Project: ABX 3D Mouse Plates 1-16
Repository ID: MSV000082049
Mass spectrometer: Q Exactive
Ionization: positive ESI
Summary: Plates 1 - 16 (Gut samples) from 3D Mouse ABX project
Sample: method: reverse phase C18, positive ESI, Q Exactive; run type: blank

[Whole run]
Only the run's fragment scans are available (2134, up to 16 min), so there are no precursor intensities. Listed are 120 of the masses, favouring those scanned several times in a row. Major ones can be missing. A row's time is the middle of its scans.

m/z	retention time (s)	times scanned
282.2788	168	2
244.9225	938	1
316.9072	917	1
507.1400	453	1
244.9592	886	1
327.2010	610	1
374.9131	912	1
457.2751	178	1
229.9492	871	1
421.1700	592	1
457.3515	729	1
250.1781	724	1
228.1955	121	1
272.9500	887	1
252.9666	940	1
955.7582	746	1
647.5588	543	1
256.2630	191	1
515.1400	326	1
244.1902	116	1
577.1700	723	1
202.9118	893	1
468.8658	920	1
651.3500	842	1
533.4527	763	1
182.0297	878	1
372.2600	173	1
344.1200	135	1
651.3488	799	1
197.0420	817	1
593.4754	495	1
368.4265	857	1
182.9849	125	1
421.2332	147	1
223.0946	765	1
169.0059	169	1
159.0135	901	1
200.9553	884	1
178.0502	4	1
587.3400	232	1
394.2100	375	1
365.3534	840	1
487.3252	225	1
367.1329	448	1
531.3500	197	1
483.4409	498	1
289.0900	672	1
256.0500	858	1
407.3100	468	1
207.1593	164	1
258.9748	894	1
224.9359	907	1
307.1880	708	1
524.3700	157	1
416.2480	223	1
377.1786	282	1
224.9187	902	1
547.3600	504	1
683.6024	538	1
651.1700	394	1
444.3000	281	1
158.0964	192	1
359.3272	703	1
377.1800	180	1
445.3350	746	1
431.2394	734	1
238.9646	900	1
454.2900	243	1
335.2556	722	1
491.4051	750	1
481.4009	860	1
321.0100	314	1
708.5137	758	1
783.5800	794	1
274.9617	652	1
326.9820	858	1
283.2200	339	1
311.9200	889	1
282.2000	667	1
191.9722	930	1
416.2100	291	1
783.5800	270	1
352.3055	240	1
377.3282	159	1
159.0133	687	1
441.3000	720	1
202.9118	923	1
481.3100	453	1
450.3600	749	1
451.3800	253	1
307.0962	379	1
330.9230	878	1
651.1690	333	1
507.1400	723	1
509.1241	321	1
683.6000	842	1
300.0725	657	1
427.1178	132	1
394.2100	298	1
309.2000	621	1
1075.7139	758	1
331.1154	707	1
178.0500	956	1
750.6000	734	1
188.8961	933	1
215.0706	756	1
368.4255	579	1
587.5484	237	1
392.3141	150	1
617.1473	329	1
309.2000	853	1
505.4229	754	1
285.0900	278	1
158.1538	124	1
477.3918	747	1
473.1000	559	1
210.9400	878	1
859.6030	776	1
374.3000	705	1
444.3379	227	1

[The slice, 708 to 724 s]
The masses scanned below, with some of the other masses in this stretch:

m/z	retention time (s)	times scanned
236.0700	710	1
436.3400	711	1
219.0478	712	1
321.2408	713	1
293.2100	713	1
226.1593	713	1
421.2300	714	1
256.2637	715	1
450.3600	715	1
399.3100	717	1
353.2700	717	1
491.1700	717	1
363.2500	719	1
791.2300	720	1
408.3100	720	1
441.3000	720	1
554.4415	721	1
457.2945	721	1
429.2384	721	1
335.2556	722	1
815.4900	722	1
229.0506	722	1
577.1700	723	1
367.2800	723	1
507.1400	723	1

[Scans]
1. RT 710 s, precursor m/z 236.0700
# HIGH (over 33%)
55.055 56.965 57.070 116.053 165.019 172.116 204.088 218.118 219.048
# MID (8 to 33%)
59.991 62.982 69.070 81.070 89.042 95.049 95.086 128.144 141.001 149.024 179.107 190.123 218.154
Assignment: By mass alone: 95.086 C7H11+, 81.070 C6H9+, 69.070 C5H9+, 57.070 C4H9+, 55.055 C4H7+. Formula: undetermined. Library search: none.

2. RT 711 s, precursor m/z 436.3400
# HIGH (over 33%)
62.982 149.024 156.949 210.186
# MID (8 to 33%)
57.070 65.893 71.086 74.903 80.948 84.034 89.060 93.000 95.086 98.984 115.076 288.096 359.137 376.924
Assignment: By mass alone: 95.086 C7H11+, 89.060 C4H9O2+, 71.086 C5H11+, 57.070 C4H9+. Formula: undetermined. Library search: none.

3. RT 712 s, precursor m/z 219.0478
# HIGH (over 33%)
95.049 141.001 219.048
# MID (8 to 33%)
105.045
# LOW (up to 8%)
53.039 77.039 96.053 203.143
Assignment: [M+H]+ of C12H10O2S, probably Diphenylsulfone, O=S(=O)(c1ccccc1)c1ccccc1. Confidence 0.90. Class: Benzene and substituted derivatives.
Possible structures for C12H10O2S [M+H]+ (probability): 0.90 Diphenylsulfone, O=S(=O)(c1ccccc1)c1ccccc1 | 0.10 none of these
Annotated peaks: m/z 53.039 C4H5+ (loss of C8H6O2S) | m/z 77.039 C6H5+ phenyl | m/z 95.049 C6H7O+ (loss of C6H4OS) | m/z 141.001 C6H5O2S+ (*S(=O)(=O)c1ccccc1) | m/z 219.048 C12H11O2S+ precursor

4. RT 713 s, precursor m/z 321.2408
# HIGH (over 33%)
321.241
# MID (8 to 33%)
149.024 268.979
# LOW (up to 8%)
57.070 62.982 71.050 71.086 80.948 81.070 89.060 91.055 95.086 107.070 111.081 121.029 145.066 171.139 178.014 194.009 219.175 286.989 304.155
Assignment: Best ion formula, uncertain: C20H33O3+. This spectrum alone may not be enough to confirm it.

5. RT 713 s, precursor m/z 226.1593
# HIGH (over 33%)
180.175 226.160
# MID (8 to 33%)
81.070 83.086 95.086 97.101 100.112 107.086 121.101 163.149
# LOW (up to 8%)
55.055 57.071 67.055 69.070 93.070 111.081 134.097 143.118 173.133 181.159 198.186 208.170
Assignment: The ion is C16H20N+. Confidence 1.00.
Annotated peaks: m/z 55.055 C4H7+ (loss of C12H13N) | m/z 57.071 C4H9+ (loss of C12H11N) | m/z 67.055 C5H7+ (loss of C11H13N) | m/z 69.070 C5H9+ (loss of C11H11N) | m/z 81.070 C6H9+ (loss of C10H11N) | m/z 83.086 C6H11+ (loss of C10H9N) | m/z 93.070 C7H9+ (loss of C9H11N) | m/z 95.086 C7H11+ (loss of C9H9N) | m/z 97.101 C7H13+ (loss of C9H7N) | m/z 100.112 C6H14N+ (loss of C10H6) | m/z 107.086 C8H11+ (loss of C8H9N) | m/z 121.101 C9H13+ (loss of C7H7N) | m/z 134.097 C9H12N+ (loss of C7H8) | m/z 173.133 C13H17+ (loss of C3H3N) | m/z 226.160 C16H20N+ precursor

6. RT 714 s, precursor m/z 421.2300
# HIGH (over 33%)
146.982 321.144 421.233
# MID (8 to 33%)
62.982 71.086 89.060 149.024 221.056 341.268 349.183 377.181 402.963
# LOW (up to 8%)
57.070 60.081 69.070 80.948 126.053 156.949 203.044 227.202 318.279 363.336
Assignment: By mass alone: 89.060 C4H9O2+, 71.086 C5H11+, 69.070 C5H9+, 60.081 C3H10N+, 57.070 C4H9+. Commonly read as 89.060 (polyethylene glycol unit), though other structures fit. Formula: undetermined. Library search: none.

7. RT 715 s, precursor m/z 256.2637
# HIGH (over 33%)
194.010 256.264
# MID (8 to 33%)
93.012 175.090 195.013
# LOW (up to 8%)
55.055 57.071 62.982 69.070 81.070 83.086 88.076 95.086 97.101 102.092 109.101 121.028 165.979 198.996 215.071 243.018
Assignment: Best ion formula, uncertain: C16H34NO+. Some main peaks are unassigned, so the spectrum may be mixed.

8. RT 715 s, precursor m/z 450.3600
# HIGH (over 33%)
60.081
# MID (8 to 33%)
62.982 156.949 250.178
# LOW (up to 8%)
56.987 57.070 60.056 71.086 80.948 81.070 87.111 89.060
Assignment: By mass alone: 60.081 C3H10N+. Tentative formulas, best first: C27H48NO4+ 0.17. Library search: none.

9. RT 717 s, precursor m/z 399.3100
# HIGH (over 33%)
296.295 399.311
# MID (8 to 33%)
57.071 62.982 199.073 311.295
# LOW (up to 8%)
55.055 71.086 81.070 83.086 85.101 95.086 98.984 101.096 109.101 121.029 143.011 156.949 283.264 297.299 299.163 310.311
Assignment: By mass alone: 109.101 C8H13+, 95.086 C7H11+, 85.101 C6H13+, 83.086 C6H11+, 71.086 C5H11+, 57.071 C4H9+, 55.055 C4H7+. Formula: undetermined. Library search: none.

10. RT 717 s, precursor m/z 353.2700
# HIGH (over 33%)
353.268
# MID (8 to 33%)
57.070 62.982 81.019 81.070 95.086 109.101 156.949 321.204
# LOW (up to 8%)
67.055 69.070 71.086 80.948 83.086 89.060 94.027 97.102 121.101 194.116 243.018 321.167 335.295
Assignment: Best ion formula, uncertain: C21H37O4+. Confidence 0.83.
Annotated peaks: m/z 57.070 C4H9+ | m/z 67.055 C5H7+ | m/z 69.070 C5H9+ | m/z 71.086 C5H11+ | m/z 81.070 C6H9+ | m/z 83.086 C6H11+ | m/z 95.086 C7H11+ | m/z 97.102 C7H13+ | m/z 109.101 C8H13+ | m/z 121.101 C9H13+ | m/z 353.268 C21H37O4+ precursor

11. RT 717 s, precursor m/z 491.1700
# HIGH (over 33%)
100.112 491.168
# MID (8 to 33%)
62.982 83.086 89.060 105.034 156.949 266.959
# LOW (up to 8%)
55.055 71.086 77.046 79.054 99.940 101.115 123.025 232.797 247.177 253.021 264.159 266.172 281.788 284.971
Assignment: By mass alone: 100.112 C6H14N+, 89.060 C4H9O2+, 83.086 C6H11+. Formula: undetermined. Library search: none.

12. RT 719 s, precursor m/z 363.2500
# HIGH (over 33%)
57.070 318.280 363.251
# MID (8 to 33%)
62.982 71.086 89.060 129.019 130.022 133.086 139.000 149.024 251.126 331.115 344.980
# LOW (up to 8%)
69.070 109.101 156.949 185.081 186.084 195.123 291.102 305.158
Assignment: Best ion formula, uncertain: C20H36NaO4+. Confidence 0.69.
Possible structures for C20H36O4 [M+Na]+ (probability): 0.34 Bis(2-ethylhexyl), CCCCC(CC)COC(=O)C=CC(=O)OCC(CC)CCCC | 0.04 bis(6-methylheptyl) (Z)-but-2-enedioate, CC(C)CCCCCOC(=O)C=CC(=O)OCCCCCC(C)C | 0.04 2-Butenedioic acid (2Z)-, dioctyl ester, CCCCCCCCOC(=O)C=CC(=O)OCCCCCCCC | 0.58 none of these
Annotated peaks: m/z 57.070 C4H9+ | m/z 69.070 C5H9+ | m/z 71.086 C5H11+ | m/z 109.101 C8H13+ | m/z 129.019 C5H5O4+ | m/z 139.000 C4H4NaO4+ | m/z 185.081 C9H13O4+ (loss of C11H23Na) | m/z 251.126 C12H20NaO4+ (loss of C8H16) | m/z 363.251 C20H36NaO4+ precursor

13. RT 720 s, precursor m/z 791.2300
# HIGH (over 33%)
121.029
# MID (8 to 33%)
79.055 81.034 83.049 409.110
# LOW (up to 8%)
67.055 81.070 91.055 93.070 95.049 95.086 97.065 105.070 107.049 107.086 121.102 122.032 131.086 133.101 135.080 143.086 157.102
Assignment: By mass alone: 131.086 C10H11+, 105.070 C8H9+, 93.070 C7H9+, 91.055 C7H7+, 81.070 C6H9+, 81.034 C5H5O+, 79.055 C6H7+. Formula: undetermined. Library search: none.

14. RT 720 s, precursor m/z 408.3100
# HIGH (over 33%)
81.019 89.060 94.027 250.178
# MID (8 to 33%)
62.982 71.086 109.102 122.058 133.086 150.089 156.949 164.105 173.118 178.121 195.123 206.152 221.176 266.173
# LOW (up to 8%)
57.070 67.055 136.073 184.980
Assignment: By mass alone: 173.118 C9H17O3+, 109.102 C8H13+, 89.060 C4H9O2+, 71.086 C5H11+, 67.055 C5H7+, 57.070 C4H9+. Commonly read as 89.060 (polyethylene glycol unit), though other structures fit. Formula: undetermined. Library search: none.

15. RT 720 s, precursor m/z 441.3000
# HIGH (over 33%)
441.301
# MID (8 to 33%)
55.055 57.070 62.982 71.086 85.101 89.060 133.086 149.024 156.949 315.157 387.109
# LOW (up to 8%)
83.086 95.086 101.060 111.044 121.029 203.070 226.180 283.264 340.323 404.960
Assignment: Best ion formula, uncertain: C28H41O4+. Confidence 0.54.
Annotated peaks: m/z 55.055 C4H7+ | m/z 57.070 C4H9+ | m/z 71.086 C5H11+ | m/z 83.086 C6H11+ | m/z 85.101 C6H13+ | m/z 95.086 C7H11+ | m/z 101.060 C5H9O2+ | m/z 111.044 C6H7O2+ | m/z 149.024 C8H5O3+ | m/z 203.070 C12H11O3+ | m/z 283.264 C18H35O2+ (loss of C10H6O2) | m/z 441.301 C28H41O4+ precursor

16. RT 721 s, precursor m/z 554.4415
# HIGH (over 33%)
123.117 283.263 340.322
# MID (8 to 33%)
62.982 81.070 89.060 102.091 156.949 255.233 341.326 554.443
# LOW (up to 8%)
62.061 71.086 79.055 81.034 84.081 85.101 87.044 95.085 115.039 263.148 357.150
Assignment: The ion is C32H60NO6+. Confidence 0.96. Class: Fatty Acyls.
Annotated peaks: m/z 81.070 C6H9+ | m/z 84.081 C5H10N+ | m/z 102.091 C5H12NO+ | m/z 123.117 C9H15+ | m/z 255.233 C16H31O2+ | m/z 283.263 C18H35O2+ | m/z 340.322 C21H42NO2+ | m/z 554.443 C32H60NO6+ precursor

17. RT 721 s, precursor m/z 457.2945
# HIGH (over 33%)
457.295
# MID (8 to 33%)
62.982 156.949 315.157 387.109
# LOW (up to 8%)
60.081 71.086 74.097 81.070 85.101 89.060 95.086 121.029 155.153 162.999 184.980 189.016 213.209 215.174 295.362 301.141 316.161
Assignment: By mass alone: 95.086 C7H11+, 89.060 C4H9O2+, 85.101 C6H13+, 81.070 C6H9+, 74.097 C4H12N+, 71.086 C5H11+, 60.081 C3H10N+. Commonly read as 89.060 (polyethylene glycol unit), though other structures fit. Formula: undetermined. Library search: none.

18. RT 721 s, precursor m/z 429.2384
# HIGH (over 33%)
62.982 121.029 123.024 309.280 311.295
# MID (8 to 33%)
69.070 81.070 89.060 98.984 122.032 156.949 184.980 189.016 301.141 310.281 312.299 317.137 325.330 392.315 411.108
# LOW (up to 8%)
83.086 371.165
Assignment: By mass alone: 89.060 C4H9O2+, 83.086 C6H11+, 81.070 C6H9+, 69.070 C5H9+. Formula: undetermined. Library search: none.

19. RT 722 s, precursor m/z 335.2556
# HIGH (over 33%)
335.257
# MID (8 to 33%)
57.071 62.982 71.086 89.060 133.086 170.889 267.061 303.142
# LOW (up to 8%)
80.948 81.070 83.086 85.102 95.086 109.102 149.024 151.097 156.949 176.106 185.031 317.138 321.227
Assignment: By mass alone: 109.102 C8H13+, 95.086 C7H11+, 89.060 C4H9O2+, 85.102 C6H13+, 83.086 C6H11+, 81.070 C6H9+, 71.086 C5H11+, 57.071 C4H9+. Commonly read as 89.060 (polyethylene glycol unit), though other structures fit. Formula: undetermined. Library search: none.

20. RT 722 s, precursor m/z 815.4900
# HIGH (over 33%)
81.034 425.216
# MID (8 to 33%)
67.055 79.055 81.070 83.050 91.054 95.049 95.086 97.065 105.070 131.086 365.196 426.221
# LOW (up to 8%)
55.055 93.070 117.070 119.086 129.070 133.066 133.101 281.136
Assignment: By mass alone: 131.086 C10H11+, 119.086 C9H11+, 117.070 C9H9+, 105.070 C8H9+, 95.086 C7H11+, 93.070 C7H9+, 91.054 C7H7+, 81.070 C6H9+, 79.055 C6H7+, 67.055 C5H7+. Formula: undetermined. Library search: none.

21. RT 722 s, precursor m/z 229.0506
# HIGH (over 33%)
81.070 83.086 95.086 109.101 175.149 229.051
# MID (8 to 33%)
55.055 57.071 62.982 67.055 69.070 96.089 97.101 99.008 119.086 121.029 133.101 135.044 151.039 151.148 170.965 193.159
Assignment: Formula: undetermined. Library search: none.

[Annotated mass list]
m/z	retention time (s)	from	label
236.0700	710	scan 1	unknown
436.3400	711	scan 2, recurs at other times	unknown (perhaps background, or a peak's tail)
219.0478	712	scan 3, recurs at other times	likely Diphenylsulfone, C12H10O2S [M+H]+, usually a lab contaminant (perhaps background, or a peak's tail)
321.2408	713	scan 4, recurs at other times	tentatively C20H33O3+ (perhaps background, or a peak's tail)
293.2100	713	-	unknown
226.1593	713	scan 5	C16H20N+
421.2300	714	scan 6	unknown
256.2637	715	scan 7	tentatively C16H34NO+ (the spectrum may be mixed)
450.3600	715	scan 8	unknown
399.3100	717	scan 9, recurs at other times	unknown (perhaps background, or a peak's tail)
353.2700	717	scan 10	tentatively C21H37O4+
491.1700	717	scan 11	unknown
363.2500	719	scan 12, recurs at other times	tentatively C20H36NaO4+ (perhaps background, or a peak's tail)
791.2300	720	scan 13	unknown
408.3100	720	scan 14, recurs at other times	unknown (perhaps background, or a peak's tail)
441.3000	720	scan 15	tentatively C28H41O4+
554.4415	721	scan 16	C32H60NO6+
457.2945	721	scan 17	unknown
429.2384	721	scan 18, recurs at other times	unknown (perhaps background, or a peak's tail)
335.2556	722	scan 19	unknown
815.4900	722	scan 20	unknown
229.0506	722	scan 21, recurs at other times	unknown (perhaps background, or a peak's tail)
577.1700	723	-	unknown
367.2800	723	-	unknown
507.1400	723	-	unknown